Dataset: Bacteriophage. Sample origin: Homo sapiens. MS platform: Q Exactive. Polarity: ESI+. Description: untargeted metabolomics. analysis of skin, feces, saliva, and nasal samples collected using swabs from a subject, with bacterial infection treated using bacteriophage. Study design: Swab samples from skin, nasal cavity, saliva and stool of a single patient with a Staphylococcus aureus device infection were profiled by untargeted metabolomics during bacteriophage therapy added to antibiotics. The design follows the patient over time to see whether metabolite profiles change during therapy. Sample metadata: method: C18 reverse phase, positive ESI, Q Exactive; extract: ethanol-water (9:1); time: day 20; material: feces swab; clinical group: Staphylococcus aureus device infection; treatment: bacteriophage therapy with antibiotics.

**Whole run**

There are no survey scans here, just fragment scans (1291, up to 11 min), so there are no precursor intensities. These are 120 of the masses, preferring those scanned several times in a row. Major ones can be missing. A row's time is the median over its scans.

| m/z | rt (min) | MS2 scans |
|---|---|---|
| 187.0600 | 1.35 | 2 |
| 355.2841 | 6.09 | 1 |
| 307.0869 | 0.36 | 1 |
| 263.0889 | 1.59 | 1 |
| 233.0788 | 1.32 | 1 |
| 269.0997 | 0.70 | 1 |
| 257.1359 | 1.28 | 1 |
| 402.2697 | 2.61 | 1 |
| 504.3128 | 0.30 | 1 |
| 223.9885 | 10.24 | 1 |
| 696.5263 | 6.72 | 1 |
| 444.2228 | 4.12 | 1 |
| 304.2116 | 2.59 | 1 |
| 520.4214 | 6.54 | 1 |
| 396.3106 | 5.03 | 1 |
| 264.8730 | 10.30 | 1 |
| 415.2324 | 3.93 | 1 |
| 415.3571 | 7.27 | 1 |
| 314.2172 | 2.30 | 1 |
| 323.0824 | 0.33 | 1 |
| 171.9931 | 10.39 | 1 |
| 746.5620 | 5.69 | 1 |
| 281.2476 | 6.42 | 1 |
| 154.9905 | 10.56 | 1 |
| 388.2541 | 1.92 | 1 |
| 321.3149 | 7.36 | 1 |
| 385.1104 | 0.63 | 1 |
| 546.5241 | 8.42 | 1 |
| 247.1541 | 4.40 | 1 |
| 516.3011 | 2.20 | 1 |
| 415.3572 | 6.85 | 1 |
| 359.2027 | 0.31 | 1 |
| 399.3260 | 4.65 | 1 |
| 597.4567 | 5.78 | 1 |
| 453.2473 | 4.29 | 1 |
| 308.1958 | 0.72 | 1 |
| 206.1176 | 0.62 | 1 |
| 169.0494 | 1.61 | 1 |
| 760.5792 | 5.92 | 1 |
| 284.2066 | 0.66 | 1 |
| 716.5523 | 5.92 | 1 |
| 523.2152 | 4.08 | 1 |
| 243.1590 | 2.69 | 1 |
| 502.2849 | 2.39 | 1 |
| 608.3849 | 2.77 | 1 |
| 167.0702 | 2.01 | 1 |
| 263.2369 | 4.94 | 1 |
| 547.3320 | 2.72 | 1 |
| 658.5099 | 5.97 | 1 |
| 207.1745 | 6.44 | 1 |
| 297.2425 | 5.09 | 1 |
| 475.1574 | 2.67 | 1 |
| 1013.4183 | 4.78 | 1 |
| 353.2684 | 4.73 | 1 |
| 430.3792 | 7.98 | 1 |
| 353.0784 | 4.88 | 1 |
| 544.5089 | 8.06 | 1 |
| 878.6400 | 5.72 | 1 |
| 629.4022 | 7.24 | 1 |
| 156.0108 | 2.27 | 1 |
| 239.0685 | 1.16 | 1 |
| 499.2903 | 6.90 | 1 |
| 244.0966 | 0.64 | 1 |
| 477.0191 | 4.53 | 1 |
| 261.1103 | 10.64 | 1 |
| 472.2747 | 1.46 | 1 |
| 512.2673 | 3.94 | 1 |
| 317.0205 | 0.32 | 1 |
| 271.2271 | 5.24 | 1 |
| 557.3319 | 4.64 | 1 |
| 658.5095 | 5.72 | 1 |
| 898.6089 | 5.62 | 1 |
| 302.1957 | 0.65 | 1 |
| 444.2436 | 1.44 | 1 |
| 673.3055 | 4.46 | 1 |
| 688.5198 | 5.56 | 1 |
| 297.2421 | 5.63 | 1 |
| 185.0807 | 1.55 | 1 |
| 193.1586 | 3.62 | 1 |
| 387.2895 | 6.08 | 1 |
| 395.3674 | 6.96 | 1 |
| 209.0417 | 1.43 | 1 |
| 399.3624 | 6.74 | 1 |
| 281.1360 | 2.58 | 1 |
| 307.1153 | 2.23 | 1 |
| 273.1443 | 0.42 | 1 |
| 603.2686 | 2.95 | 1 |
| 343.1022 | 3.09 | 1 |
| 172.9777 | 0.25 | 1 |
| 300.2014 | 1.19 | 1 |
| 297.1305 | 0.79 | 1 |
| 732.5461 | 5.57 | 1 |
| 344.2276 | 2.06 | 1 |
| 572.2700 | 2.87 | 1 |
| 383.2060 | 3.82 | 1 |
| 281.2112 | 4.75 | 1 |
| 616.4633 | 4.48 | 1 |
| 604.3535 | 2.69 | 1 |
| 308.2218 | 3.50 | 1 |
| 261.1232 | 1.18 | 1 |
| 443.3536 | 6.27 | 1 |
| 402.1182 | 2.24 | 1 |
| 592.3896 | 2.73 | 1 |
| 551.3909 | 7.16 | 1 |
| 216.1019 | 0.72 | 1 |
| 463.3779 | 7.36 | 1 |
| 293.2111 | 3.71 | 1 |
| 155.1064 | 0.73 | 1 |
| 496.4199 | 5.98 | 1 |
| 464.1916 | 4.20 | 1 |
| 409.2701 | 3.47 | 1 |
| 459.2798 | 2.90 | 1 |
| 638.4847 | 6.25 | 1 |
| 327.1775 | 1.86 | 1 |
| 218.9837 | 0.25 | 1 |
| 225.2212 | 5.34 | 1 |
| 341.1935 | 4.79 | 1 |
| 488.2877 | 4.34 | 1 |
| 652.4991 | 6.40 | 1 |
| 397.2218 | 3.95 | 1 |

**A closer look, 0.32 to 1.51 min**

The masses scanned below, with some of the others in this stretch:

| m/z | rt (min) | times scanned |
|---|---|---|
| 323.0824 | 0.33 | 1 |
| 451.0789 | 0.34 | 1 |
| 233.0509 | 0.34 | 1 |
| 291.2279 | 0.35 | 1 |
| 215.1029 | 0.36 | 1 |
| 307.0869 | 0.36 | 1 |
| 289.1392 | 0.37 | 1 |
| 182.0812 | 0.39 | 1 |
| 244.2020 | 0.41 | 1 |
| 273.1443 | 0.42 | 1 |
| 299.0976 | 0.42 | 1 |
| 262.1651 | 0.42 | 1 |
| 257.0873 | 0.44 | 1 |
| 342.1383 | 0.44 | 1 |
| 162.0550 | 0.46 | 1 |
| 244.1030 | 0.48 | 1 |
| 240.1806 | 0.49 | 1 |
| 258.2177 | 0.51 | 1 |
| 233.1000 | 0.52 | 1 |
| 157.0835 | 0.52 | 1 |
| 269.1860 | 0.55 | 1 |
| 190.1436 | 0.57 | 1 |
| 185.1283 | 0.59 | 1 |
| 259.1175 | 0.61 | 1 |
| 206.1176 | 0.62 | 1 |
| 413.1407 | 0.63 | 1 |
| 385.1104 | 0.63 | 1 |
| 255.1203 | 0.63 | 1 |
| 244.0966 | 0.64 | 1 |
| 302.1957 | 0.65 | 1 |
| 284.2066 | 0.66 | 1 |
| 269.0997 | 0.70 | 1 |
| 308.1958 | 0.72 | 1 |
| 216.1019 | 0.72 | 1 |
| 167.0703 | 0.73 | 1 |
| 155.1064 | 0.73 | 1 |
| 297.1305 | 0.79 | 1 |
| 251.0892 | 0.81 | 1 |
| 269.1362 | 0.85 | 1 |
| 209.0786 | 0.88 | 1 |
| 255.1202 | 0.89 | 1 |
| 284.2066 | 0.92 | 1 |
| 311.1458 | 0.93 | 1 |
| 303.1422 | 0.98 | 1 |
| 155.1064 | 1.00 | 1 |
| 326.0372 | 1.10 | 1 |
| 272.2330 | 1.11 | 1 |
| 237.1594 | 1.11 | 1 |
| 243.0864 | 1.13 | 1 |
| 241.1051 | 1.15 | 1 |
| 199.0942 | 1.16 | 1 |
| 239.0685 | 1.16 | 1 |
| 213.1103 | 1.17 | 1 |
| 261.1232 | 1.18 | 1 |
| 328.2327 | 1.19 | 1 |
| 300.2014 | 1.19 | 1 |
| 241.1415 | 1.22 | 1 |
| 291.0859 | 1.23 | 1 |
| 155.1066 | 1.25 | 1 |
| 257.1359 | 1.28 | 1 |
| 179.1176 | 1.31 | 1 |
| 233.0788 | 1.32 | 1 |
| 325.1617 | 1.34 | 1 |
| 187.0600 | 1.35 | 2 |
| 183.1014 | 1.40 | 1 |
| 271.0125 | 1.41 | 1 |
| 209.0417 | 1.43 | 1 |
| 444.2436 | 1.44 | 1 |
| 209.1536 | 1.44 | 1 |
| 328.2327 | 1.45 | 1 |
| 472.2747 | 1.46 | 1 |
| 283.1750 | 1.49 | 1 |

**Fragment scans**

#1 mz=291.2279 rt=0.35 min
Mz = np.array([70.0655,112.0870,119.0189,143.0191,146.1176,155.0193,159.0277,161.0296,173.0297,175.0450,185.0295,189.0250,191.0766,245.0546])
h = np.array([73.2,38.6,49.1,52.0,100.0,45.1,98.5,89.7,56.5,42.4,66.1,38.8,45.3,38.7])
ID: The ion at 146.1176 would be the monomer if this is a proton-bound dimer. Small ions: 146.1176 C7H16NO2+, 112.0870 C5H10N3+, 70.0655 C4H8N+. Often a marker: 70.0655 (proline immonium); isomers are possible.

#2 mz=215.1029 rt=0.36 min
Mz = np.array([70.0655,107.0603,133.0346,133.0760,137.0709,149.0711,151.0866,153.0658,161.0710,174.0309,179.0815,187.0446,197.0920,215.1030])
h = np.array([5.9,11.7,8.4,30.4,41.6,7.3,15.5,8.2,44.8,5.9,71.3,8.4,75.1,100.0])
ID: C9H15N2O4+; most likely C9H14N2O4 as [M+H]+. No structure assigned.
Fragment ions: 70.0655 C4H8N+ | 107.0603 C6H7N2+ | 133.0760 C8H9N2+ | 137.0709 C7H9N2O+ | 149.0711 C8H9N2O+ | 151.0866 C8H11N2O+ | 153.0658 C7H9N2O2+ | 161.0710 C9H9N2O+ | 179.0815 C9H11N2O2+ | 197.0920 C9H13N2O3+ | 215.1030 C9H15N2O4+ precursor

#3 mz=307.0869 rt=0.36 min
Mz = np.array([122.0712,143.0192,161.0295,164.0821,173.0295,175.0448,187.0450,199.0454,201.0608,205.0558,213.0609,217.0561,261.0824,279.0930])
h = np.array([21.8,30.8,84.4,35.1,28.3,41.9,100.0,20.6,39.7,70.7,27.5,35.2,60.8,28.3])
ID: Precursor loses CO to 279.0930, CH2O2 to 261.0824, C5H8O4 to 175.0448, C6H10O4 to 161.0295. Small ions: 122.0712 C6H8N3+.

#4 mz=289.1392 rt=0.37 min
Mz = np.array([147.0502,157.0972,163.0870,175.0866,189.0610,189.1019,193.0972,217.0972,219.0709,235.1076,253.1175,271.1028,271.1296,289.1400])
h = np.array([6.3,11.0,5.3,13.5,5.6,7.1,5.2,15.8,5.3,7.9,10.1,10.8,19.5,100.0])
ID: C12H21N2O6+; most likely C12H20N2O6 as [M+H]+. No structure assigned.
Fragment ions: 157.0972 C7H13N2O2+ | 163.0870 C9H11N2O+ | 175.0866 C10H11N2O+ | 189.1019 C11H13N2O+ | 193.0972 C10H13N2O2+ | 217.0972 C12H13N2O2+ | 235.1076 C12H15N2O3+ | 253.1175 C12H17N2O4+ | 271.1296 C12H19N2O5+ | 289.1400 C12H21N2O6+ precursor

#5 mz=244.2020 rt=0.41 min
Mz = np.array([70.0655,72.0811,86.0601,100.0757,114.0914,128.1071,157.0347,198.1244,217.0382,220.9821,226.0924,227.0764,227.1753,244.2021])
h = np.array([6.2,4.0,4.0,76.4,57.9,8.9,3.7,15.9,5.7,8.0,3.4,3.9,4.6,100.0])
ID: Ion formula C12H26N3O2+; adduct and structure open. Likely class: Carboxylic acids and derivatives.
Fragment ions: 70.0655 C4H8N+ | 72.0811 C4H10N+ | 86.0601 C4H8NO+ | 100.0757 C5H10NO+ | 114.0914 C6H12NO+ | 128.1071 C7H14NO+ | 227.1753 C12H23N2O2+ | 244.2021 C12H26N3O2+ precursor

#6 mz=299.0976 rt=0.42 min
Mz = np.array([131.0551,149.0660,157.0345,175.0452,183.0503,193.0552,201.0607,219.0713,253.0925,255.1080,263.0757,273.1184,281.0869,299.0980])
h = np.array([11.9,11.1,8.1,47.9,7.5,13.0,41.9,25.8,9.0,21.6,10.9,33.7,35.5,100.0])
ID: Precursor loses H2O to 281.0869, 2 H2O to 263.0757, CO2 to 255.1080, CH2O2 to 253.0925.

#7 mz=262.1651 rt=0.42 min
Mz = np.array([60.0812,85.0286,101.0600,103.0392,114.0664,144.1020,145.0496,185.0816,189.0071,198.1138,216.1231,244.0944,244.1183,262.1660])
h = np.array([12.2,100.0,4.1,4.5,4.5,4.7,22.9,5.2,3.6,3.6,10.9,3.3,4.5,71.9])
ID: Level 3: CAR 5:0;O | C12H23NO5 | [M+H]+. Only the carbons, unsaturation and extra oxygens of the chain are known.
Fragment ions: 60.0812 C3H10N+ | 85.0286 C4H5O2+ | 101.0600 C5H9O2+ | 103.0392 C4H7O3+ | 144.1020 C7H14NO2+ | 145.0496 C6H9O4+ | 185.0816 C9H13O4+ | 216.1231 C10H18NO4+ | 262.1660 C12H24NO5+ precursor

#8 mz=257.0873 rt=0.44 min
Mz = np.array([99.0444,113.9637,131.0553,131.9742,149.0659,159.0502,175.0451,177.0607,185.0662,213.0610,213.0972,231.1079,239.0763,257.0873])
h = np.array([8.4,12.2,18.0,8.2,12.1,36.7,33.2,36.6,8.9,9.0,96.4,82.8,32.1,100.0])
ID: Precursor loses H2O to 239.0763, CO2 to 213.0972.

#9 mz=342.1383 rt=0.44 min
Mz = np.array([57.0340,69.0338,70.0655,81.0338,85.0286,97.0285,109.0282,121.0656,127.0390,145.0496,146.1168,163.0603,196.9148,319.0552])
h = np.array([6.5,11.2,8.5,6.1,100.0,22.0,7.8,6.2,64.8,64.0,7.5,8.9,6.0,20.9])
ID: C12H24NO10+; most likely C12H20O10 as [M+NH4]+. No structure assigned.
Possible structures for C12H20O10 [M+NH4]+ (probability): 0.11 bis-fructose 2',1:2,1'-dianhydride, OCC1OC2(COC3(CO2)OC(CO)C(O)C3O)C(O)C1O | 0.10 OCC1OC(O)C(O)C(O)C1OC1OC2COC(C2O)C1O | 0.10 OCC1OC2OCC3(OCC(O)C(O)C3O)OC2C(O)C1O | 0.10 OCC1OC2OC3C(OC(CO)C(O)C3O)OC2C(O)C1O | 0.09 OCC1OC2OCC3(OC(CO)C(O)C3O)OC2C(O)C1O | 0.50 other
Fragment ions: 57.0340 C3H5O+ | 69.0338 C4H5O+ | 81.0338 C5H5O+ | 85.0286 C4H5O2+ | 97.0285 C5H5O2+ | 109.0282 C6H5O2+ | 121.0656 C8H9O+ | 127.0390 C6H7O3+ | 145.0496 C6H9O4+ | 163.0603 C6H11O5+

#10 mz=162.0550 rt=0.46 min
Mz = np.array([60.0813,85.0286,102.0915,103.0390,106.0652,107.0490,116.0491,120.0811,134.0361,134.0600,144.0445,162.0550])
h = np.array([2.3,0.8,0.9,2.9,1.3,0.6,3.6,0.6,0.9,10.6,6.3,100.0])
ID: C9H8NO2+; most likely C9H7NO2 as [M+H]+. No structure assigned.
Possible structures for C9H7NO2 [M+H]+ (probability): 0.21 3-hydroxy-1H-quinolin-2-one, O=c1[nH]c2ccccc2cc1O | 0.04 quinoline-2,6-diol, Oc1ccc2nc(O)ccc2c1 | 0.03 2,8-Quinolinediol, O=c1ccc2cccc(O)c2[nH]1 | 0.72 other
Fragment ions: 85.0286 C4H5O2+ | 106.0652 C7H8N+ | 107.0490 C7H7O+ | 116.0491 C8H6N+ | 134.0600 C8H8NO+ | 144.0445 C9H6NO+ | 162.0550 C9H8NO2+ precursor

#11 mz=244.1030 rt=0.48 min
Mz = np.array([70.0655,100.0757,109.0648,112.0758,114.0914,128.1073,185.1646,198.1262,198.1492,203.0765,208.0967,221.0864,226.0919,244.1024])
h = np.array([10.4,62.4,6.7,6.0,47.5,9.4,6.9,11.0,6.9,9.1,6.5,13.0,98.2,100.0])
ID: Precursor loses H2O to 226.0919. Formula candidates: C7H18NO8+, score 0.84. Top candidate: [M+H]+ of C7H17NO8. Under C7H18NO8+: fragments: 226.0919 C7H16NO7+, 114.0914 C6H12NO+, 112.0758 C6H10NO+, 100.0757 C5H10NO+, 70.0655 C4H8N+.

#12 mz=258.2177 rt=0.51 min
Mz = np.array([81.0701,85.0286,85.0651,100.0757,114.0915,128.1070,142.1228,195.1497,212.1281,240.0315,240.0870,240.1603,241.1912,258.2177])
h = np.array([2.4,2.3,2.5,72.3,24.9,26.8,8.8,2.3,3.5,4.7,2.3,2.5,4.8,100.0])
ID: C13H28N3O2+; most likely C13H27N3O2 as [M+H]+. No structure assigned.
Possible structures for C13H27N3O2 [M+H]+ (probability): 0.12 CCCC(=O)NCCCCNCCCNC(C)=O (in silico) | 0.07 CCCC(=O)NCCCNCCCCNC(C)=O (in silico) | 0.81 other
Fragment ions: 100.0757 C5H10NO+ | 114.0915 C6H12NO+ | 128.1070 C7H14NO+ | 142.1228 C8H16NO+ | 241.1912 C13H25N2O2+ | 258.2177 C13H28N3O2+ precursor

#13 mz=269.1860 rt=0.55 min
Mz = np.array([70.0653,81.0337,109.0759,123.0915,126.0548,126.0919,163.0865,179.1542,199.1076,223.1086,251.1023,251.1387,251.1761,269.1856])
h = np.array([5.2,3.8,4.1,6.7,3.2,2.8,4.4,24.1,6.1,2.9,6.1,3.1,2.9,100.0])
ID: Best ion formula, uncertain: C14H25N2O3+.
Fragment ions: 70.0653 C4H8N+ | 81.0337 C5H5O+ | 109.0759 C6H9N2+ | 123.0915 C7H11N2+ | 126.0548 C6H8NO2+ | 126.0919 C7H12NO+ | 179.1542 C11H19N2+ | 199.1076 C9H15N2O3+ | 251.1761 C14H23N2O2+ | 269.1856 C14H25N2O3+ precursor

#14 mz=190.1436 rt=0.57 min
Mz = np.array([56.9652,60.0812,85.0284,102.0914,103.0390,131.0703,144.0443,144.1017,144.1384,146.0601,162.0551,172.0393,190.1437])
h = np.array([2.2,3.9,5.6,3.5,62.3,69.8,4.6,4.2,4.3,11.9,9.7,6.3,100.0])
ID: Tentatively [(2R)-4-ethoxy-2-hydroxy-4-oxobutyl]-trimethylazanium, CCOC(=O)CC(O)C[N+](C)(C)C (C9H20NO3, [M]+).
Possible structures for C9H20NO3 [M]+ (probability): 0.69 [(2R)-4-ethoxy-2-hydroxy-4-oxobutyl]-trimethylazanium, CCOC(=O)CC(O)C[N+](C)(C)C | 0.31 other
Fragment ions: 60.0812 C3H10N+ | 85.0284 C4H5O2+ | 102.0914 C5H12NO+ | 103.0390 C4H7O3+ | 131.0703 C6H11O3+ | 144.1017 C7H14NO2+ | 144.1384 C8H18NO+ | 190.1437 C9H20NO3+ precursor

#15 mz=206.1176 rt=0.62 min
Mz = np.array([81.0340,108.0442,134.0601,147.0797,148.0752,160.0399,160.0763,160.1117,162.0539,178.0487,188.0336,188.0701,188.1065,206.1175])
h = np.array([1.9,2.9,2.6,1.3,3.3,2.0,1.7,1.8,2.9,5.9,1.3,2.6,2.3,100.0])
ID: Ion formula C12H16NO2+; adduct and structure open.
Fragment ions: 81.0340 C5H5O+ | 108.0442 C6H6NO+ | 134.0601 C8H8NO+ | 147.0797 C10H11O+ | 148.0752 C9H10NO+ | 160.0763 C10H10NO+ | 160.1117 C11H14N+ | 188.1065 C12H14NO+ | 206.1175 C12H16NO2+ precursor

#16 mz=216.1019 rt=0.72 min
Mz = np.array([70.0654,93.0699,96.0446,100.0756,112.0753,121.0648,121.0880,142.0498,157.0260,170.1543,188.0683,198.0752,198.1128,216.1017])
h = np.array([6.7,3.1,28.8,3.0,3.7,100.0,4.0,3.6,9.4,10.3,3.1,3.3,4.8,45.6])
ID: C13H14NO2+; most likely C13H13NO2 as [M+H]+. No structure assigned.
Fragment ions: 70.0654 C4H8N+ | 96.0446 C5H6NO+ | 121.0648 C8H9O+ | 216.1017 C13H14NO2+ precursor

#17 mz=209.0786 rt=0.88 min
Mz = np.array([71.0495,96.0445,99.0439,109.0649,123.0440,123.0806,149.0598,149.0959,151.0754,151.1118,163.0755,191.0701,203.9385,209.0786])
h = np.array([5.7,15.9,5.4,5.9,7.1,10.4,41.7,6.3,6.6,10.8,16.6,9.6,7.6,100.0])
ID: Best ion formula, uncertain: C9H14NaO4+. A better scan would help confirm this.
Fragment ions: 71.0495 C4H7O+ | 99.0439 C5H7O2+ | 109.0649 C7H9O+ | 123.0440 C7H7O2+ | 123.0806 C8H11O+ | 149.0598 C9H9O2+ | 151.0754 C9H11O2+ | 209.0786 C9H14NaO4+ precursor

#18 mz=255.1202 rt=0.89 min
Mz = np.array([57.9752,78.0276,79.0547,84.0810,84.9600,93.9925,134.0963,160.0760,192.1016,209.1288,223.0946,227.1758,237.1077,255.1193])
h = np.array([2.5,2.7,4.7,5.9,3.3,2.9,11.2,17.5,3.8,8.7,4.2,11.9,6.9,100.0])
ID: Precursor loses CH4O to 223.0946. Small ions: 134.0963 C9H12N+, 84.0810 C5H10N+, 79.0547 C6H7+. Often a marker: 84.0810 (lysine or pipecolate immonium); isomers are possible.

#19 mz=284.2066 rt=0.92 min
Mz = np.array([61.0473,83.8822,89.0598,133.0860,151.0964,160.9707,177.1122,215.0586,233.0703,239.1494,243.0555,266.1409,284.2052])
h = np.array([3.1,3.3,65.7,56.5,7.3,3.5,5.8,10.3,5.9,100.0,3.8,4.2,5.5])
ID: Tentatively 3,6,9,12,15-Pentaoxaheptadecan-1-ol, CCOCCOCCOCCOCCOCCO (C12H26O6, [M+NH4]+). Likely class: Organooxygen compounds.
Possible structures for C12H26O6 [M+NH4]+ (probability): 0.53 3,6,9,12,15-Pentaoxaheptadecan-1-ol, CCOCCOCCOCCOCCOCCO | 0.47 other
Fragment ions: 89.0598 C4H9O2+ | 133.0860 C6H13O3+ | 151.0964 C6H15O4+ | 239.1494 C10H23O6+ | 284.2052 C12H30NO6+ precursor

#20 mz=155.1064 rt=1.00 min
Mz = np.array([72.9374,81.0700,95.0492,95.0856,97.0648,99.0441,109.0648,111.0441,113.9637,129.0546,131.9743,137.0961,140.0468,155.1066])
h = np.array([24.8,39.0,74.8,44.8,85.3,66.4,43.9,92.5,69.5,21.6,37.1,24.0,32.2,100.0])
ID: C9H15O2+; most likely C9H14O2 as [M+H]+. No structure assigned.
Fragment ions: 81.0700 C6H9+ | 95.0492 C6H7O+ | 95.0856 C7H11+ | 97.0648 C6H9O+ | 99.0441 C5H7O2+ | 109.0648 C7H9O+ | 111.0441 C6H7O2+ | 137.0961 C9H13O+ | 155.1066 C9H15O2+ precursor

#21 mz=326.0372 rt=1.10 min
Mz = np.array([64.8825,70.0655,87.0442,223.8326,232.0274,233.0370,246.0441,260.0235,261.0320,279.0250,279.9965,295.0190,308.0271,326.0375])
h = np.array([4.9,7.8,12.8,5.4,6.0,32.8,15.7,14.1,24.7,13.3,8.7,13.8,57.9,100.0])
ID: [M+H]+ of C11H11N5O3S2, probably Urothion, CSc1c(C(O)CO)sc2nc3nc(N)[nH]c(=O)c3nc12. Likely class: Pteridines and derivatives.
Possible structures for C11H11N5O3S2 [M+H]+ (probability): 0.75 Urothion, CSc1c(C(O)CO)sc2nc3nc(N)[nH]c(=O)c3nc12 | 0.25 other
Fragment ions: 70.0655 C4H8N+ | 87.0442 C4H7O2+ | 246.0441 C10H8N5OS+ | 260.0235 C10H6N5O2S+ | 261.0320 C10H7N5O2S+• | 279.0250 C10H9N5OS2+• | 279.9965 C9H6N5O2S2+ | 295.0190 C10H9N5O2S2+• | 308.0271 C11H10N5O2S2+ | 326.0375 C11H12N5O3S2+ precursor

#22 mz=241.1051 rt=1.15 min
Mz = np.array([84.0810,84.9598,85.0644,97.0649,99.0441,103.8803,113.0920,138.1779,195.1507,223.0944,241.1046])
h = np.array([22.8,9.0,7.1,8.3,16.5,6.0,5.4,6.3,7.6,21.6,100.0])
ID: Precursor loses H2O to 223.0944. Small ions: 99.0441 C5H7O2+, 97.0649 C6H9O+, 85.0644 C5H9O+, 84.0810 C5H10N+. Often a marker: 84.0810 (lysine or pipecolate immonium); isomers are possible.

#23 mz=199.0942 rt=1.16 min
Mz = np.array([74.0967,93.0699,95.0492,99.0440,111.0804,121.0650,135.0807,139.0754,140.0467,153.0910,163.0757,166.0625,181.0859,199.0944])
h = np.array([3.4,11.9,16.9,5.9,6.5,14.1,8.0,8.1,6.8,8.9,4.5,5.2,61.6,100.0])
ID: Ion formula C8H16NaO4+; adduct and structure open. This ion alone may not settle the call.

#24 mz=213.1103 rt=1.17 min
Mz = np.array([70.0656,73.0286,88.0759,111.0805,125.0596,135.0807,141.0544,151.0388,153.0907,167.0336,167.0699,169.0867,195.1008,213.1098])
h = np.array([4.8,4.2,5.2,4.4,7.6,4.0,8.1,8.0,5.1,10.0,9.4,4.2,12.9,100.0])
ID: Precursor loses H2O to 195.1008. Small ions: 141.0544 C7H9O3+, 125.0596 C7H9O2+, 111.0805 C7H11O+, 88.0759 C4H10NO+, 73.0286 C3H5O2+, 70.0656 C4H8N+. Often a marker: 70.0656 (proline immonium); isomers are possible.

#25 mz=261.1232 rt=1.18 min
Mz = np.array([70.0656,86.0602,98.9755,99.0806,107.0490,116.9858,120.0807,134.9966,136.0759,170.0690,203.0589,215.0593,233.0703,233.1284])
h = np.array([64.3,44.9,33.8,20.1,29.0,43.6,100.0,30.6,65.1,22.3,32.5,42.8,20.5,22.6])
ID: Precursor loses CO to 233.1284. Formula candidates: C14H17N2O3+, score 0.95. Under C14H17N2O3+: fragment formulas: 233.1284 C13H17N2O2+, 136.0759 C8H10NO+, 120.0807 C8H10N+, 107.0490 C7H7O+, 99.0806 C6H11O+, 86.0602 C4H8NO+, 70.0656 C4H8N+.

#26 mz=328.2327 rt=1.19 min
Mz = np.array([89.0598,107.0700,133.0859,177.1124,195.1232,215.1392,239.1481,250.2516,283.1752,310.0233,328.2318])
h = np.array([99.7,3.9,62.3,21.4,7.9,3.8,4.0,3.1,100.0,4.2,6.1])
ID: Tentatively CCOCCOCCOCCOCCOCCOCCO (C14H30O7, [M+NH4]+).
Possible structures for C14H30O7 [M+NH4]+ (probability): 0.63 CCOCCOCCOCCOCCOCCOCCO | 0.37 other
Fragment ions: 89.0598 C4H9O2+ | 133.0859 C6H13O3+ | 177.1124 C8H17O4+ | 195.1232 C8H19O5+ | 283.1752 C12H27O7+ | 328.2318 C14H34NO7+ precursor

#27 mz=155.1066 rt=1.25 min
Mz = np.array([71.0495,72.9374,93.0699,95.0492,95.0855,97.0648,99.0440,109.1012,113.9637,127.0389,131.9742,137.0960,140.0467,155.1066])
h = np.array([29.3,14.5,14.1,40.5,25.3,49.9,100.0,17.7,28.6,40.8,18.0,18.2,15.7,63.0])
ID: C9H15O2+; most likely C9H14O2 as [M+H]+. No structure assigned.
Fragment ions: 71.0495 C4H7O+ | 93.0699 C7H9+ | 95.0492 C6H7O+ | 95.0855 C7H11+ | 97.0648 C6H9O+ | 99.0440 C5H7O2+ | 109.1012 C8H13+ | 137.0960 C9H13O+ | 155.1066 C9H15O2+ precursor

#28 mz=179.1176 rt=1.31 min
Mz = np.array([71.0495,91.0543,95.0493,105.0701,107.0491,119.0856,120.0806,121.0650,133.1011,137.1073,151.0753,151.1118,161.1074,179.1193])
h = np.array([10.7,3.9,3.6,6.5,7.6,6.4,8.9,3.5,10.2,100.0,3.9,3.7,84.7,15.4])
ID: Ion formula C10H15N2O+; adduct and structure open.
Fragment ions: 71.0495 C4H7O+ | 105.0701 C8H9+ | 107.0491 C7H7O+ | 119.0856 C9H11+ | 120.0806 C8H10N+ | 137.1073 C8H13N2+ | 161.1074 C10H13N2+ | 179.1193 C10H15N2O+ precursor

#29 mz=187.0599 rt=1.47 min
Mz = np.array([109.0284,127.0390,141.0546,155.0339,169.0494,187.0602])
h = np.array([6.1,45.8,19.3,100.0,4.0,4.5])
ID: C8H11O5+; most likely C8H10O5 as [M+H]+. No structure assigned.
Possible structures for C8H10O5 [M+H]+ (probability): 0.08 5,6-dimethoxybenzene-1,2,4-triol, COc1c(O)cc(O)c(O)c1OC | 0.07 3,6-dimethoxybenzene-1,2,4-triol, COc1cc(O)c(OC)c(O)c1O (in silico) | 0.04 2,4-dimethoxybenzene-1,3,5-triol, COc1c(O)cc(O)c(OC)c1O | 0.04 4R-Talactone B, COC(=O)CC1=C(O)C(=O)OC1C | 0.77 other
Fragment ions: 109.0284 C6H5O2+ | 127.0390 C6H7O3+ | 141.0546 C7H9O3+ | 155.0339 C7H7O4+ | 187.0602 C8H11O5+ precursor

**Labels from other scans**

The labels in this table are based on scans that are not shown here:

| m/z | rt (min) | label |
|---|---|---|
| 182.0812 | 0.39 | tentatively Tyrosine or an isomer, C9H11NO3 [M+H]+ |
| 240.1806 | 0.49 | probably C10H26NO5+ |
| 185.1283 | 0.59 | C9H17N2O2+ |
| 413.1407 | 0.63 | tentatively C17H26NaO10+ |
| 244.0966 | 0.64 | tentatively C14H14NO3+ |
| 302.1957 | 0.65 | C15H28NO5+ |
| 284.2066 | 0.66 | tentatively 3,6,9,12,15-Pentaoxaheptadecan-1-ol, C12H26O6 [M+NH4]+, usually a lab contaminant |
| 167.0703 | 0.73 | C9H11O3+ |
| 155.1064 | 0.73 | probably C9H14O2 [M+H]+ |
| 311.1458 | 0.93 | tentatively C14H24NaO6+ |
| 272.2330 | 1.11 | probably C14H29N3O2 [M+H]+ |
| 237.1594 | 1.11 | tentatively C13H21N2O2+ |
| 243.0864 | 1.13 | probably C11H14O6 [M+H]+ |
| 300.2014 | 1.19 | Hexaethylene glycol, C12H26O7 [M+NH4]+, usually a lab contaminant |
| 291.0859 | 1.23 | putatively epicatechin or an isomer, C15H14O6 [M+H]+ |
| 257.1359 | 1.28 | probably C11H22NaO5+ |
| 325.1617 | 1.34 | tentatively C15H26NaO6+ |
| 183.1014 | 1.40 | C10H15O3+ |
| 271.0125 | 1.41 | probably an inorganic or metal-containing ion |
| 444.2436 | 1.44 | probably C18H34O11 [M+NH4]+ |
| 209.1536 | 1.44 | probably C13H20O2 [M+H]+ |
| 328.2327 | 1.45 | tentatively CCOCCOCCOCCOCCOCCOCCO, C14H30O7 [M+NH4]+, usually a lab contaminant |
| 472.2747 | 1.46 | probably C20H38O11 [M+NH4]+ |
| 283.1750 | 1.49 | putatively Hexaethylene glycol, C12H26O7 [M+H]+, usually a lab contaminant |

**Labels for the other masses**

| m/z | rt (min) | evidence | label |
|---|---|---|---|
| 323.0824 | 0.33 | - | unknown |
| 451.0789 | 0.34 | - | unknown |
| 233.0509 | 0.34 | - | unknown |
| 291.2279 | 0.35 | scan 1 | unknown |
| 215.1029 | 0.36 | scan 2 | probably C9H14N2O4 [M+H]+ |
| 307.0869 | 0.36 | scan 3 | unknown |
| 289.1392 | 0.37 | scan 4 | probably C12H20N2O6 [M+H]+ |
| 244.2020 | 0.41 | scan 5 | C12H26N3O2+ |
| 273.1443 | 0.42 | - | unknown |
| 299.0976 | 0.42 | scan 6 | unknown |
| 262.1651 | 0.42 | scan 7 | CAR 5:0;O, C12H23NO5 [M+H]+ |
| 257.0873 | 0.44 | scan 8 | unknown |
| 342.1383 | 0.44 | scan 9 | probably C12H20O10 [M+NH4]+ |
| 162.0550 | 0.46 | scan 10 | probably C9H7NO2 [M+H]+ |
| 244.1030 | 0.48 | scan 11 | unknown |
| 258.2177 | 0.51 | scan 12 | probably C13H27N3O2 [M+H]+ |
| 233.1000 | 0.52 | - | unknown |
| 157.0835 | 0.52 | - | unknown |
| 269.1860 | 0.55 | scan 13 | tentatively C14H25N2O3+ |
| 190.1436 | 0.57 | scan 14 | tentatively [(2R)-4-ethoxy-2-hydroxy-4-oxobutyl]-trimethylazanium, C9H20NO3 [M]+ |
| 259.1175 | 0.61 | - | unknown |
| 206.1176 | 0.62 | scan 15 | C12H16NO2+ |
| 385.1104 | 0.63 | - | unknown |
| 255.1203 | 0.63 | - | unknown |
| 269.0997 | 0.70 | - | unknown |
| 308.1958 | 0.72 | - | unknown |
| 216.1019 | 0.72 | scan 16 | probably C13H13NO2 [M+H]+ |
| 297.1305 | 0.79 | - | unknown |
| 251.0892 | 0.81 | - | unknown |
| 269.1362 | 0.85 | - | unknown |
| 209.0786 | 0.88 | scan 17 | tentatively C9H14NaO4+ |
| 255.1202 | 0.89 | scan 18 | unknown |
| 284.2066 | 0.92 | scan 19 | tentatively 3,6,9,12,15-Pentaoxaheptadecan-1-ol, C12H26O6 [M+NH4]+, usually a lab contaminant |
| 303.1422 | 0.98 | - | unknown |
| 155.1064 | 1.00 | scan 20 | probably C9H14O2 [M+H]+ |
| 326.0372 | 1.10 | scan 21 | likely Urothion, C11H11N5O3S2 [M+H]+ |
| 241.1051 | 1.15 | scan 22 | unknown |
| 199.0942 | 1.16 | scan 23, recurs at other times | probably C8H16NaO4+ (perhaps background, or a peak's tail) |
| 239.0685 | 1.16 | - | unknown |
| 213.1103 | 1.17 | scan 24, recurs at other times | unknown (perhaps background, or a peak's tail) |
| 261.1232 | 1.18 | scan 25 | unknown |
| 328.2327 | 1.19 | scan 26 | tentatively CCOCCOCCOCCOCCOCCOCCO, C14H30O7 [M+NH4]+, usually a lab contaminant |
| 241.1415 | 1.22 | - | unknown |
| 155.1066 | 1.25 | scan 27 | probably C9H14O2 [M+H]+ |
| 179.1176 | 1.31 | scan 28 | C10H15N2O+ |
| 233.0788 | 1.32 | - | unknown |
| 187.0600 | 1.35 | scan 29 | probably C8H10O5 [M+H]+ |
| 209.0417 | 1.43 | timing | probably [M+Na]+ of the molecule that gives 187.0600 (C8H10O5) |

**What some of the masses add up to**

- At 1.35 min, 2 masses probably come from one molecule, C8H10O5: 187.0600 [M+H]+ and 209.0417 [M+Na]+.